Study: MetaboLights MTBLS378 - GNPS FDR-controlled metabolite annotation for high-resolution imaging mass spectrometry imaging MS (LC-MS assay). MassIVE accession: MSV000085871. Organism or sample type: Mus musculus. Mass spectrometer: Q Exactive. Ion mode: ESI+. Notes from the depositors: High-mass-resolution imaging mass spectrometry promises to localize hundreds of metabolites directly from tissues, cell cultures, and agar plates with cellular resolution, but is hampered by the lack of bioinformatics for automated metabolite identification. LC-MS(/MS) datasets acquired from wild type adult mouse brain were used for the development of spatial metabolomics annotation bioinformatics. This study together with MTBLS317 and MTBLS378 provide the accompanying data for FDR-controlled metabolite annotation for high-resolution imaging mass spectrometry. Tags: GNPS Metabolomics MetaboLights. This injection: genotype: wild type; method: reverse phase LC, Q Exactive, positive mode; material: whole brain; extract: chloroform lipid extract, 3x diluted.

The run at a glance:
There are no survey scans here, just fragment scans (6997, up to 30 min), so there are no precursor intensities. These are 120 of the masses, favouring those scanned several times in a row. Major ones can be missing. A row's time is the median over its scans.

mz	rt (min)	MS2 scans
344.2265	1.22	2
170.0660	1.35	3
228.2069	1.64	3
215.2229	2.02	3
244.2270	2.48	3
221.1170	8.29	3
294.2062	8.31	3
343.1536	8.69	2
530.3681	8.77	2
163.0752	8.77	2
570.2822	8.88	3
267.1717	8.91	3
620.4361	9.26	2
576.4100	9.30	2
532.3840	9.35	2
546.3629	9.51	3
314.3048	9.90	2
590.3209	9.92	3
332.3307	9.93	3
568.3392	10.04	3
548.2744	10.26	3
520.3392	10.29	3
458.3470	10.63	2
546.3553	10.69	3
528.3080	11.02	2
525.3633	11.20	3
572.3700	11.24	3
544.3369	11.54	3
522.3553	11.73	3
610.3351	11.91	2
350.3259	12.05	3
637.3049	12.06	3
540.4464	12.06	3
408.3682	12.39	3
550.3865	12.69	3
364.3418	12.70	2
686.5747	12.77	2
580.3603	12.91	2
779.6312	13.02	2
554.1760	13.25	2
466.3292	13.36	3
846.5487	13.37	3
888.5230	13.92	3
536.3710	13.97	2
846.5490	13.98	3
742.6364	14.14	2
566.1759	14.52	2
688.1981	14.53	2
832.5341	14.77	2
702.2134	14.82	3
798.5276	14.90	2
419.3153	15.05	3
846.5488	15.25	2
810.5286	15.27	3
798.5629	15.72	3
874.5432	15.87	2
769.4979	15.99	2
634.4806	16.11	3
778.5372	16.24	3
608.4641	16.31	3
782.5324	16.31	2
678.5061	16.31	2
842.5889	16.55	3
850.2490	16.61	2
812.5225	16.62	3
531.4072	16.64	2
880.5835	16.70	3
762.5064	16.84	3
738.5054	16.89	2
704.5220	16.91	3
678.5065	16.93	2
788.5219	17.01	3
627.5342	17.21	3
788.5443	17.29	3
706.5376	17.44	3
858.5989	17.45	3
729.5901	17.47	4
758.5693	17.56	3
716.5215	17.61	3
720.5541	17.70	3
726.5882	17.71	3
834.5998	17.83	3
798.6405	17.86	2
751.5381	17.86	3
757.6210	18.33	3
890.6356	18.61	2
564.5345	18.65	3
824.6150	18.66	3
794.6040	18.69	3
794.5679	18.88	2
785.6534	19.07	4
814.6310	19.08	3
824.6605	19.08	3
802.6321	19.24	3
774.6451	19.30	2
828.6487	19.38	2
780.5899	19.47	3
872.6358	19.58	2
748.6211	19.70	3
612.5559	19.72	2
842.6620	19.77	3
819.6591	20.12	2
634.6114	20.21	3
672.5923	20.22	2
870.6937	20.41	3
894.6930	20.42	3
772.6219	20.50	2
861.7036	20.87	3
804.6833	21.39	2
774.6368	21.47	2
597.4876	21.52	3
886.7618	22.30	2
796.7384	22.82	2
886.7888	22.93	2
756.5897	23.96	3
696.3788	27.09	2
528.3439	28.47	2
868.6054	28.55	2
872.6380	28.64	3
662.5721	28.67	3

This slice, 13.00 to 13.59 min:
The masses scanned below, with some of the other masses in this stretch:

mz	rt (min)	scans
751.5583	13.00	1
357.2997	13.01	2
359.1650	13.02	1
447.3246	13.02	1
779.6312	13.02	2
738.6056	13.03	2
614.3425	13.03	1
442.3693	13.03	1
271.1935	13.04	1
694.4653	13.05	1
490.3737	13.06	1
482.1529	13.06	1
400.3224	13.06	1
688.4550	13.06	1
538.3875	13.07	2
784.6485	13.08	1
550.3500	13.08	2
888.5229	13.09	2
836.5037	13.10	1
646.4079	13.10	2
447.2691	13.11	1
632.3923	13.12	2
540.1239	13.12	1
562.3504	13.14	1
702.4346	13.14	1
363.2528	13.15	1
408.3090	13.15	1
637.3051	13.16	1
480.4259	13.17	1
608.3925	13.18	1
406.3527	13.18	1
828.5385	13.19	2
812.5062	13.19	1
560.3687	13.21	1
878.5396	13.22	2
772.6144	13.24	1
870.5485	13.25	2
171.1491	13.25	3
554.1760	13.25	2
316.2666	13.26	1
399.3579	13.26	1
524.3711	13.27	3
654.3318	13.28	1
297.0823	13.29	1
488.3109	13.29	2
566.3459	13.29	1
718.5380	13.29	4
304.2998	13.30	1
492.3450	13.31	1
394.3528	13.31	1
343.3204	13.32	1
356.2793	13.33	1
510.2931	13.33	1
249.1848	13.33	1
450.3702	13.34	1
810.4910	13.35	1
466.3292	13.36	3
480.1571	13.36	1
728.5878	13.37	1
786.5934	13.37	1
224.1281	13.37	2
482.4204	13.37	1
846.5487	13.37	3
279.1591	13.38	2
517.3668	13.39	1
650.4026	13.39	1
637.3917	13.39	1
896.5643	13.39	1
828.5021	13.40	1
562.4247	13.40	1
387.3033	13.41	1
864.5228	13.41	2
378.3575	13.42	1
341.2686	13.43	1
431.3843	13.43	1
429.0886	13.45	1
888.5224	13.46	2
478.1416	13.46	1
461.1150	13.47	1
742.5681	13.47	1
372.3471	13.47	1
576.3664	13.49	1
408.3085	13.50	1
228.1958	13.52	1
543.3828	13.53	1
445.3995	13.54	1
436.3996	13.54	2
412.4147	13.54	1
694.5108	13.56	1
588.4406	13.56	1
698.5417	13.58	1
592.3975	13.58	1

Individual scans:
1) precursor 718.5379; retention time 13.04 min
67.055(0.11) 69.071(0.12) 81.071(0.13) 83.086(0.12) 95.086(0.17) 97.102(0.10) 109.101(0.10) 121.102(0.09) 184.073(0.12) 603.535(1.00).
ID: Composition C39H77NO8P+; not identified further.

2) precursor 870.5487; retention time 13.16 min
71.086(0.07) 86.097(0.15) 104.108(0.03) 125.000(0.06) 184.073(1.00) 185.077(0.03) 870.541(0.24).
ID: Best ion formula, uncertain: C46H81NO12P+. Estimated probability 0.76. Likely class: Glycerophospholipids.
Ranked candidates: CCCCCC(O)C=CC1C(=O)CC(O)C1CCCCCCC(=O)OC(COC(=O)CCCCCCCCc1oc(CCC)c(C)c1C)COP(=O)(O)OCC[N+](C)(C)C as [M+H]+: 0.15 | CCCCCC(O)C=CC1C(=O)CC(O)C1CCCCCCC(=O)OCC(COP(=O)(O)OCC[N+](C)(C)C)OC(=O)CCCCCCCCc1oc(CCC)c(C)c1C as [M+H]+: 0.08 | CCC=CCC(C=CC1C2CC(OO2)C1CC=CCCCC(=O)OC(COC(=O)CCCCCCCC=CCCCCCCCC)COP(=O)([O-])OCC[N+](C)(C)C)OO as [M+H]+: 0.03 | other: 0.74
Assigned peaks: 125.000 C2H6O4P+ | 86.097 C5H12N+ | 71.086 C5H11+

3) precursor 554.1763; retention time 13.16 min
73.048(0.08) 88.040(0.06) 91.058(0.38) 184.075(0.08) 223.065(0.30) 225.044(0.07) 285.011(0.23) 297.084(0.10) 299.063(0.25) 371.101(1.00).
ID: Low-mass fragments fit 88.040 C3H6NO2+. Formula: undetermined. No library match.

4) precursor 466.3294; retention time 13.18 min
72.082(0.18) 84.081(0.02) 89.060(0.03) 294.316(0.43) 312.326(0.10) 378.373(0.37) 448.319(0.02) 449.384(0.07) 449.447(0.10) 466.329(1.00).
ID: Probably LPE O-18:1, C23H48NO6P, as [M+H]+. Estimated probability 0.77.
Assigned peaks: 466.329 precursor | 448.319 C23H47NO5P+ | 312.326 C20H42NO+ | 294.316 C20H40N+ | 84.081 C5H10N+ | 72.082 C4H10N+

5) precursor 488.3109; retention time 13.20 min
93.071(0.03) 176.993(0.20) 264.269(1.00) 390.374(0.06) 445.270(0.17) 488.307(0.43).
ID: Comes out with scan 4, and together they fit one molecule, C23H48NO6P, as [M+H]+ there and [M+Na]+ here. A weak lead: LPE O-18:1, C23H48NO6P, [M+Na]+. Estimated probability 0.60.
Assigned peaks: 445.270 C21H43NaO6P+ | 264.269 C18H34N+ | 176.993 C3H7NaO5P+

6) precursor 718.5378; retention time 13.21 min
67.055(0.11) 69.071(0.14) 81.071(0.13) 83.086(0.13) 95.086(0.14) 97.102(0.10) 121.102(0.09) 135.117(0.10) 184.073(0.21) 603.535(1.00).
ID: Composition C39H77NO8P+; not identified further.

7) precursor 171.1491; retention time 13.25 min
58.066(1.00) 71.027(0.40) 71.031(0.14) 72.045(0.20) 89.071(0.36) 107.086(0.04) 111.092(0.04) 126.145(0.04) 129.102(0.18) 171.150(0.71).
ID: Composition C9H19N2O+; not identified further. Estimated probability 1.00.
Assigned peaks: 171.150 precursor | 129.102 C6H13N2O+ | 111.092 C6H11N2+ | 89.071 C3H9N2O+ | 72.045 C3H6NO+ | 58.066 C3H8N+

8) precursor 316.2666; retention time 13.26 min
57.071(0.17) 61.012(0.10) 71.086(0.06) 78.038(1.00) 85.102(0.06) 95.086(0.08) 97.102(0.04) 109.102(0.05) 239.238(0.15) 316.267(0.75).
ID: Tentatively N-(2-sulfanylethyl)hexadecanamide, CCCCCCCCCCCCCCCC(=O)NCCS or a related isomer (C18H37NOS, [M+H]+). Estimated probability 0.64. Likely class: Fatty Acyls.
Assigned peaks: 316.267 precursor | 239.238 C16H31O+ | 109.102 C8H13+ | 95.086 C7H11+ | 85.102 C6H13+ | 78.038 C2H8NS+ | 71.086 C5H11+ | 61.012 C2H5S+ | 57.071 C4H9+

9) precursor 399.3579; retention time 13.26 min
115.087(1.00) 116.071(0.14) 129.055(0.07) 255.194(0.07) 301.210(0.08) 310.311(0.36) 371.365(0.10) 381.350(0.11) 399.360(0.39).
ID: Likely formula C23H46N2O3 ([M+H]+, ion C23H47N2O3+). Estimated probability 0.95.
Assigned peaks: 399.360 precursor | 381.350 C23H45N2O2+ | 371.365 C22H47N2O2+ | 310.311 C20H40NO+ | 129.055 C6H9O3+ | 116.071 C5H10NO2+ | 115.087 C5H11N2O+

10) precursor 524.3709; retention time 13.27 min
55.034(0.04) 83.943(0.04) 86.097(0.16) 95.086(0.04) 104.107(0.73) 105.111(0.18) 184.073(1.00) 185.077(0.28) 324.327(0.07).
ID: [M+H]+ of LPC 18:0, C26H54NO7P (rule-based lipid annotation).
Assigned peaks: 324.327 C21H42NO+ | 104.107 C5H14NO+ | 95.086 C7H11+ | 86.097 C5H12N+

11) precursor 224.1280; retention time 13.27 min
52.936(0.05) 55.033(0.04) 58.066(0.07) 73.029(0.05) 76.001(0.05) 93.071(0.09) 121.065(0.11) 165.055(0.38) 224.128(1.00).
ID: Composition C12H18NO3+; not identified further. Estimated probability 0.99.
Assigned peaks: 224.128 precursor | 165.055 C9H9O3+ | 121.065 C8H9O+ | 93.071 C7H9+ | 73.029 C3H5O2+ | 58.066 C3H8N+

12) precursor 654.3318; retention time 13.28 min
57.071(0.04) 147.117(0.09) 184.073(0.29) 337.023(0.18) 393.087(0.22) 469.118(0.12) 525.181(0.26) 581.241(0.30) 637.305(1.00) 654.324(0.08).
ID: Best ion formula, uncertain: C33H54NO8P2+.

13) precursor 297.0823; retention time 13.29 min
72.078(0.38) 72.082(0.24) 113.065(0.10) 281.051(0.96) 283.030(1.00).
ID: Best ion formula, uncertain: C12H13F3N2NaO2+. Some main peaks are unassigned, so the spectrum may be mixed.

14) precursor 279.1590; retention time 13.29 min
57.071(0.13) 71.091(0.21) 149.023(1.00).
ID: Tentatively Dibutyl phthalate, CCCCOC(=O)c1ccccc1C(=O)OCCCC or a related isomer (C16H22O4, [M+H]+). Estimated probability 0.53. Likely class: Benzene and substituted derivatives.
Assigned peaks: 149.023 C8H5O3+ | 57.071 C4H9+

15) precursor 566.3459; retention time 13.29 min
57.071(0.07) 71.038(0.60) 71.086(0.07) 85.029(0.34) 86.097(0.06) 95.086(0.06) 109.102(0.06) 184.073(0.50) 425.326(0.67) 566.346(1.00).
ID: Low-mass fragments fit 109.102 C8H13+, 95.086 C7H11+, 86.097 C5H12N+, 85.029 C4H5O2+, 71.086 C5H11+. Formula: undetermined. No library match.

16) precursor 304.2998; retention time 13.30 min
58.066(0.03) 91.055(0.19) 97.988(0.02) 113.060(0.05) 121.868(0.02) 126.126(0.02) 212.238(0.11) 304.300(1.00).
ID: Benzododecinium, CCCCCCCCCCCC[N+](C)(C)Cc1ccccc1 or a close isomer (C21H38N, [M]+). Estimated probability 0.95. Likely class: Benzene and substituted derivatives.
Ranked candidates for C21H38N [M]+: Benzododecinium, CCCCCCCCCCCC[N+](C)(C)Cc1ccccc1: 0.48 | other: 0.52
Assigned peaks: 304.300 precursor | 212.238 C14H30N+ | 91.055 C7H7+ | 58.066 C3H8N+

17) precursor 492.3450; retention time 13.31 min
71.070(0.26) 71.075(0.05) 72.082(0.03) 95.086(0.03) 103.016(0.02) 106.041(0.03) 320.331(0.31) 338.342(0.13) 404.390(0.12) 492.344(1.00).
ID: Composition C25H51NO6P+; not identified further. Estimated probability 0.97.
Assigned peaks: 492.344 precursor | 338.342 C22H44NO+ | 320.331 C22H42N+ | 95.086 C7H11+ | 72.082 C4H10N+

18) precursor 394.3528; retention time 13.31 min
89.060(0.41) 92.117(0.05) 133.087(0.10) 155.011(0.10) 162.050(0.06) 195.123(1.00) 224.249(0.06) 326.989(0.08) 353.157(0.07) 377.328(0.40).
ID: Likely formula C21H44O5 ([M+NH4]+, ion C21H48NO5+). Estimated probability 0.92. Likely class: Organooxygen compounds.
Ranked candidates for C21H44O5 [M+NH4]+: 2-[2-[2-(2-tridecoxyethoxy)ethoxy]ethoxy]ethanol, CCCCCCCCCCCCCOCCOCCOCCOCCO: 0.13 | 2-[2-[2-[2-(11-methyldodecoxy)ethoxy]ethoxy]ethoxy]ethanol, CC(C)CCCCCCCCCCOCCOCCOCCOCCO: 0.03 | other: 0.84
Assigned peaks: 377.328 C21H45O5+ | 195.123 C8H19O5+

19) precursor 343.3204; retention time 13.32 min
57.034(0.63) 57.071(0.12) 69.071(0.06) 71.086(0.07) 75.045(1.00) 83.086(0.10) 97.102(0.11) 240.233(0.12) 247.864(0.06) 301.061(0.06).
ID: A weak lead: MG O-18:1, C21H42O3, [M+H]+. Estimated probability 0.62.
Assigned peaks: 97.102 C7H13+ | 83.086 C6H11+ | 75.045 C3H7O2+ | 71.086 C5H11+ | 69.071 C5H9+ | 57.071 C4H9+ | 57.034 C3H5O+

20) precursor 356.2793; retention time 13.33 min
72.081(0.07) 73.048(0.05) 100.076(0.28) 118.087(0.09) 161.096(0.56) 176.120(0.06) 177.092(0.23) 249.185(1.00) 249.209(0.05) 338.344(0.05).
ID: Formula candidates: C20H38NO4+, score 0.60. Assuming C20H38NO4+: assigned product ions: 177.092 C11H13O2+, 161.096 C11H13O+, 118.087 C5H12NO2+, 100.076 C5H10NO+, 72.081 C4H10N+. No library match.

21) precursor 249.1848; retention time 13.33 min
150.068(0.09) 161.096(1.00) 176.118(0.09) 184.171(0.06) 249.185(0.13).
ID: Composition C16H25O2+; not identified further. Estimated probability 0.92.
Ranked candidates for C16H24O2 [M+H]+: 2,5-bis(2-methylbutan-2-yl)cyclohexa-2,5-diene-1,4-dione, CCC(C)(C)C1=CC(=O)C(C(C)(C)CC)=CC1=O: 0.28 | 1-(2,2-dimethyl-3H-1-benzofuran-5-yl)-2-methylpentan-1-ol, CCCC(C)C(O)c1ccc2c(c1)CC(C)(C)O2: 0.04 | other: 0.68
Assigned peaks: 249.185 precursor | 161.096 C11H13O+

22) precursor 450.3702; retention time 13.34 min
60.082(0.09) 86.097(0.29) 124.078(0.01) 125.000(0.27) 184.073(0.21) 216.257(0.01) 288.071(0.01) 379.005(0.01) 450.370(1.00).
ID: Tentatively nonadecyl 2-(trimethylazaniumyl)ethyl phosphate, CCCCCCCCCCCCCCCCCCCOP(=O)([O-])OCC[N+](C)(C)C or a related isomer (C24H52NO4P, [M+H]+). Estimated probability 0.59. Likely class: Organonitrogen compounds.
Assigned peaks: 450.370 precursor | 125.000 C2H6O4P+ | 86.097 C5H12N+ | 60.082 C3H10N+

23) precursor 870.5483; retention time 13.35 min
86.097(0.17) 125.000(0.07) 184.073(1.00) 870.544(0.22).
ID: Best ion formula, uncertain: C46H81NO12P+. Estimated probability 0.76. Likely class: Glycerophospholipids.
Ranked candidates: CCCCCC(O)C=CC1C(=O)CC(O)C1CCCCCCC(=O)OC(COC(=O)CCCCCCCCc1oc(CCC)c(C)c1C)COP(=O)(O)OCC[N+](C)(C)C as [M+H]+: 0.15 | CCCCCC(O)C=CC1C(=O)CC(O)C1CCCCCCC(=O)OCC(COP(=O)(O)OCC[N+](C)(C)C)OC(=O)CCCCCCCCc1oc(CCC)c(C)c1C as [M+H]+: 0.08 | CCC=CCC(C=CC1C2CC(OO2)C1CC=CCCCC(=O)OC(COC(=O)CCCCCCCC=CCCCCCCCC)COP(=O)([O-])OCC[N+](C)(C)C)OO as [M+H]+: 0.03 | other: 0.74
Assigned peaks: 870.544 precursor | 125.000 C2H6O4P+ | 86.097 C5H12N+

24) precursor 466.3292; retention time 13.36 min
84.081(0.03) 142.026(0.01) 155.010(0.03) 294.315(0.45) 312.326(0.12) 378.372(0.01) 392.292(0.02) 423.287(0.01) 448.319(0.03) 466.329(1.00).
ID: Composition C23H49NO6P+; not identified further.

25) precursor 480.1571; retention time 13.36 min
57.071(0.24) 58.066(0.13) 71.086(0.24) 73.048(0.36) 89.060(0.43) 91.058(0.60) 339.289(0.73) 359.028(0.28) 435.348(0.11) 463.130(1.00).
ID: Low-mass fragments fit 89.060 C4H9O2+, 71.086 C5H11+, 58.066 C3H8N+, 57.071 C4H9+. Possible markers: 89.060 (polyethylene glycol unit). Formula: undetermined. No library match.

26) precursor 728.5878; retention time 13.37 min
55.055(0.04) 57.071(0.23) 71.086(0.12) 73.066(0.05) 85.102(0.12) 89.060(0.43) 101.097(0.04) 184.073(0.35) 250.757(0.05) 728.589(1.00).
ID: Low-mass fragments fit 101.097 C6H13O+, 89.060 C4H9O2+, 85.102 C6H13+, 73.066 C4H9O+, 71.086 C5H11+, 57.071 C4H9+, 55.055 C4H7+. Possible markers: 89.060 (polyethylene glycol unit). Formula: undetermined. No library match.

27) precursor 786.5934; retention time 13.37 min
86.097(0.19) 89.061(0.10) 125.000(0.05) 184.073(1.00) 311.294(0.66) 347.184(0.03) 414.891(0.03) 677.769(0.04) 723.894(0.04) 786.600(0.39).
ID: Low-mass fragments fit 89.061 C4H9O2+, 86.097 C5H12N+. Formula: undetermined. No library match.

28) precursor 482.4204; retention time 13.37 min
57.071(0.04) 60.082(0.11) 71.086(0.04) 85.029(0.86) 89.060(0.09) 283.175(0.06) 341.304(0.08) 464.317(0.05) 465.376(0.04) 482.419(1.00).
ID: Formula candidates: C29H56NO4+, score 0.83. Assuming C29H56NO4+: fragment formulas: 85.029 C4H5O2+, 71.086 C5H11+, 60.082 C3H10N+, 57.071 C4H9+. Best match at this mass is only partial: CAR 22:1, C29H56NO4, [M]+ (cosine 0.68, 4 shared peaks).

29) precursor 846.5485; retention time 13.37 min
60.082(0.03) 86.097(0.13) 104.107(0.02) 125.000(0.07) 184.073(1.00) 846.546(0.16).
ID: A weak lead: PC 36:4;O4, C44H80NO12P, [M+H]+. Estimated probability 0.51.
Assigned peaks: 846.546 precursor | 125.000 C2H6O4P+ | 86.097 C5H12N+

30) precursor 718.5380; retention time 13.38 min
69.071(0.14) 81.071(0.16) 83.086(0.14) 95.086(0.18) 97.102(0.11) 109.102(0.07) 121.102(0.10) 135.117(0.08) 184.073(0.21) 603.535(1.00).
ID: Composition C39H77NO8P+; not identified further.

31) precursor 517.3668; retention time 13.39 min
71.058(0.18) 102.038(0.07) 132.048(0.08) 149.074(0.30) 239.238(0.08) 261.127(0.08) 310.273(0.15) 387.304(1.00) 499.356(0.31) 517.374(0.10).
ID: Likely formula C27H52N2O5S ([M+H]+, ion C27H53N2O5S+). Estimated probability 0.95. Likely class: Fatty Acyls.
Ranked candidates for C27H52N2O5S [M+H]+: CCCCCCCCCCCCCCCC(=O)SCCNC(=O)CCNC(=O)C(O)C(C)(C)CO (in silico): 0.14 | CC(C)CCCCCCCCCCCCC(=O)SCCNC(=O)CCNC(=O)C(O)C(C)(C)CO (in silico): 0.03 | other: 0.83
Assigned peaks: 517.374 precursor | 499.356 C27H51N2O4S+ | 387.304 C24H39N2O2+ | 261.127 C11H21N2O3S+ | 239.238 C16H31O+ | 149.074 C5H13N2OS+ | 132.048 C5H10NOS+ | 102.038 C4H8NS+

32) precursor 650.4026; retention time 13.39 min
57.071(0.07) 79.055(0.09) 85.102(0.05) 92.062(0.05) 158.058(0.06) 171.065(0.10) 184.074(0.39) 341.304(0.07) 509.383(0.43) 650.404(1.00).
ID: Best ion formula, uncertain: C32H61NO10P+. Estimated probability 0.77. Likely class: Glycerophospholipids.
Assigned peaks: 650.404 precursor | 171.065 C8H11O4+ | 158.058 C3H13NO4P+ | 85.102 C6H13+ | 79.055 C6H7+ | 57.071 C4H9+

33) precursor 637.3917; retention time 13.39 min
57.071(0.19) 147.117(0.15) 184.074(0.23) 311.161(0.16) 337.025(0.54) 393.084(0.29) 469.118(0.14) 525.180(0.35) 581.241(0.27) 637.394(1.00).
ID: Low-mass fragments fit 147.117 C11H15+, 57.071 C4H9+. Formula: undetermined. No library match.

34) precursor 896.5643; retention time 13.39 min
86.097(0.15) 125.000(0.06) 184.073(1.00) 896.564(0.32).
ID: Best ion formula, uncertain: C48H83NO12P+. Estimated probability 0.72. Likely class: Glycerophospholipids.
Assigned peaks: 896.564 precursor | 125.000 C2H6O4P+ | 86.097 C5H12N+

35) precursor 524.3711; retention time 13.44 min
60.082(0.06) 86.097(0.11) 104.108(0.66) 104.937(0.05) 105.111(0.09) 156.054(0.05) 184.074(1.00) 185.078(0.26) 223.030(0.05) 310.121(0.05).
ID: lysophosphatidylcholine; LPC 18:0; C26H54NO7P; [M+H]+.
Assigned peaks: 104.108 C5H14NO+ | 86.097 C5H12N+ | 60.082 C3H10N+

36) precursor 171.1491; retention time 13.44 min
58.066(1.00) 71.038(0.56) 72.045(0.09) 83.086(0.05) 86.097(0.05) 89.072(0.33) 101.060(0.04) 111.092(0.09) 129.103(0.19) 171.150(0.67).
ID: Composition C9H19N2O+; not identified further. Estimated probability 1.00.
Assigned peaks: 171.150 precursor | 129.103 C6H13N2O+ | 111.092 C6H11N2+ | 89.072 C3H9N2O+ | 86.097 C5H12N+ | 83.086 C6H11+ | 72.045 C3H6NO+ | 58.066 C3H8N+

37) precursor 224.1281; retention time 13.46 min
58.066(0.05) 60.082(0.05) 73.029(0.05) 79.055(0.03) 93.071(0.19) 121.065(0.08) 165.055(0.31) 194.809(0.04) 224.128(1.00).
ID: Composition C12H18NO3+; not identified further. Estimated probability 1.00.
Assigned peaks: 224.128 precursor | 165.055 C9H9O3+ | 121.065 C8H9O+ | 93.071 C7H9+ | 79.055 C6H7+ | 73.029 C3H5O2+ | 60.082 C3H10N+ | 58.066 C3H8N+

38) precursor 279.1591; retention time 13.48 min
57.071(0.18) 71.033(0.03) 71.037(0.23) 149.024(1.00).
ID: Tentatively Dibutyl phthalate, CCCCOC(=O)c1ccccc1C(=O)OCCCC or a related isomer (C16H22O4, [M+H]+). Estimated probability 0.52. Likely class: Benzene and substituted derivatives.
Assigned peaks: 149.024 C8H5O3+ | 57.071 C4H9+

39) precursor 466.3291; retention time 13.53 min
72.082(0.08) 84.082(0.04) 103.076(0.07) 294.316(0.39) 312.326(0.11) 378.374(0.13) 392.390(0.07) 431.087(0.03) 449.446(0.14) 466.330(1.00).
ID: Probably LPE O-18:1, C23H48NO6P, as [M+H]+. Estimated probability 0.77.
Assigned peaks: 466.330 precursor | 294.316 C20H40N+ | 103.076 C5H11O2+ | 84.082 C5H10N+ | 72.082 C4H10N+

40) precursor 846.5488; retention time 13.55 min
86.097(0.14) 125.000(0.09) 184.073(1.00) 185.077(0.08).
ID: A weak lead: PC 36:4;O4, C44H80NO12P, [M+H]+. Estimated probability 0.51.
Assigned peaks: 125.000 C2H6O4P+ | 86.097 C5H12N+

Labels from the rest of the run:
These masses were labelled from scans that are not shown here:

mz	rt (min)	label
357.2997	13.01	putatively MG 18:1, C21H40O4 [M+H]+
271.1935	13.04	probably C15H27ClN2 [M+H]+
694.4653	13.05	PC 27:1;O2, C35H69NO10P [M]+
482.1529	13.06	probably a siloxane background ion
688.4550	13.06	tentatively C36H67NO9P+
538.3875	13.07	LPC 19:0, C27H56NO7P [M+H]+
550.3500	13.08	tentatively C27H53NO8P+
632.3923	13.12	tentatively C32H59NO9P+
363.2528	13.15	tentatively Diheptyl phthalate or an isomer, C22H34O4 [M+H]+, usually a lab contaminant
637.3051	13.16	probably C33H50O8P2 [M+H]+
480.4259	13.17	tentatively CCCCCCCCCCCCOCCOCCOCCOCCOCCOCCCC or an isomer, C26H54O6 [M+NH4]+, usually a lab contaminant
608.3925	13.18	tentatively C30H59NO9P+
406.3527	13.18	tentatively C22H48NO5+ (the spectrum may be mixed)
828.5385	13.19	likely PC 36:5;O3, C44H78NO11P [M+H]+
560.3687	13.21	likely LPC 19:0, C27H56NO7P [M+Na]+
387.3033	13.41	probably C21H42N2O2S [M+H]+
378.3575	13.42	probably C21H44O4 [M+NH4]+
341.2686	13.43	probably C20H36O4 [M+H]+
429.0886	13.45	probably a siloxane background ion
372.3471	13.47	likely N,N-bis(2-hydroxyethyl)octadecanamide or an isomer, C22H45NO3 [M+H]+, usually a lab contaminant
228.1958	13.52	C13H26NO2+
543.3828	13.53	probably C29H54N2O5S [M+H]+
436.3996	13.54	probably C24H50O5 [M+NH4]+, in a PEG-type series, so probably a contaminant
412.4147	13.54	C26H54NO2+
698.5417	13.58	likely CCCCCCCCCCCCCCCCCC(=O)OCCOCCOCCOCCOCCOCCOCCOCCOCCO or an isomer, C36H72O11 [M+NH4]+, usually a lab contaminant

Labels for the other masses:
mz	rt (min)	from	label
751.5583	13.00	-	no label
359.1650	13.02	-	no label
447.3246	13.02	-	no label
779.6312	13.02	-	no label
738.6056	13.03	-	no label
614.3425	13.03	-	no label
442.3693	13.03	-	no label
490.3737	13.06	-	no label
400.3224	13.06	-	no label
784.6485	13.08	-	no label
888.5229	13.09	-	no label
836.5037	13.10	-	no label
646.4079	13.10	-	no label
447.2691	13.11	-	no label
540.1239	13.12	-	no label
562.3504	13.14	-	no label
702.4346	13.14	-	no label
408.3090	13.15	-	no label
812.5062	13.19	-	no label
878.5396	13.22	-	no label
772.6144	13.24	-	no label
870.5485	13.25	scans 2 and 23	tentatively C46H81NO12P+
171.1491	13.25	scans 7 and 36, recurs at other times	C9H19N2O+ (perhaps background, or a peak's tail)
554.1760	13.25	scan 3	no label
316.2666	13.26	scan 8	tentatively N-(2-sulfanylethyl)hexadecanamide or an isomer, C18H37NOS [M+H]+
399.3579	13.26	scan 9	probably C23H46N2O3 [M+H]+
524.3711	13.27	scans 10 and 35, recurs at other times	LPC 18:0, C26H54NO7P [M+H]+ (perhaps background, or a peak's tail)
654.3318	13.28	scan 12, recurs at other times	tentatively C33H54NO8P2+ (perhaps background, or a peak's tail)
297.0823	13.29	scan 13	tentatively C12H13F3N2NaO2+ (the spectrum may be mixed)
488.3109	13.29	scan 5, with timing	probably [M+Na]+ of the molecule that gives 466.3292 (likely LPE O-18:1)
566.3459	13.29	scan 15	no label
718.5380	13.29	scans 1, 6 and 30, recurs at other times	probably C39H77NO8P+ (perhaps background, or a peak's tail)
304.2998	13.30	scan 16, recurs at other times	Benzododecinium or an isomer, C21H38N [M]+, usually a lab contaminant (perhaps background, or a peak's tail)
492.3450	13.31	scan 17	C25H51NO6P+
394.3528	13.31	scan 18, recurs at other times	probably C21H44O5 [M+NH4]+ (perhaps background, or a peak's tail)
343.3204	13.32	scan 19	tentatively MG O-18:1, C21H42O3 [M+H]+
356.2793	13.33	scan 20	no label
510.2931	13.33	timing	probably [M+2Na-H]+ of the molecule that gives 466.3292 (likely LPE O-18:1)
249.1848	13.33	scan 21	C16H25O2+
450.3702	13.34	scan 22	tentatively nonadecyl 2-(trimethylazaniumyl)ethyl phosphate or an isomer, C24H52NO4P [M+H]+
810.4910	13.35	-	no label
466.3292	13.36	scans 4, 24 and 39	likely LPE O-18:1, C23H48NO6P [M+H]+
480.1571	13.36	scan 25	no label
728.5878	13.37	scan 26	no label
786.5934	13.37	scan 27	no label
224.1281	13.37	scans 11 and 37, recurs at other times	C12H18NO3+ (perhaps background, or a peak's tail)
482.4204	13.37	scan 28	no label
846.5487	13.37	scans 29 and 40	tentatively PC 36:4;O4, C44H80NO12P [M+H]+
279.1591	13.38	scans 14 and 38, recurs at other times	tentatively Dibutyl phthalate or an isomer, C16H22O4 [M+H]+, usually a lab contaminant (perhaps background, or a peak's tail)
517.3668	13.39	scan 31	probably C27H52N2O5S [M+H]+
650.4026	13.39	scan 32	tentatively C32H61NO10P+
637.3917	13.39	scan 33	no label
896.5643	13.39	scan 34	tentatively C48H83NO12P+
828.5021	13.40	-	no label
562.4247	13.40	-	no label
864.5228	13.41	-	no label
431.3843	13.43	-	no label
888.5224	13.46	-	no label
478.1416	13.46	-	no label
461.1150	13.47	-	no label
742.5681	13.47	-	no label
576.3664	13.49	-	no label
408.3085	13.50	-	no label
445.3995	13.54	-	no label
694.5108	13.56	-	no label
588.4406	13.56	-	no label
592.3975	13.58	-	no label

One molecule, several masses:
- At 13.36 min, 3 masses probably come from one molecule, likely LPE O-18:1 (C23H48NO6P): 466.3292 [M+H]+, 488.3109 [M+Na]+ and 510.2931 [M+2Na-H]+.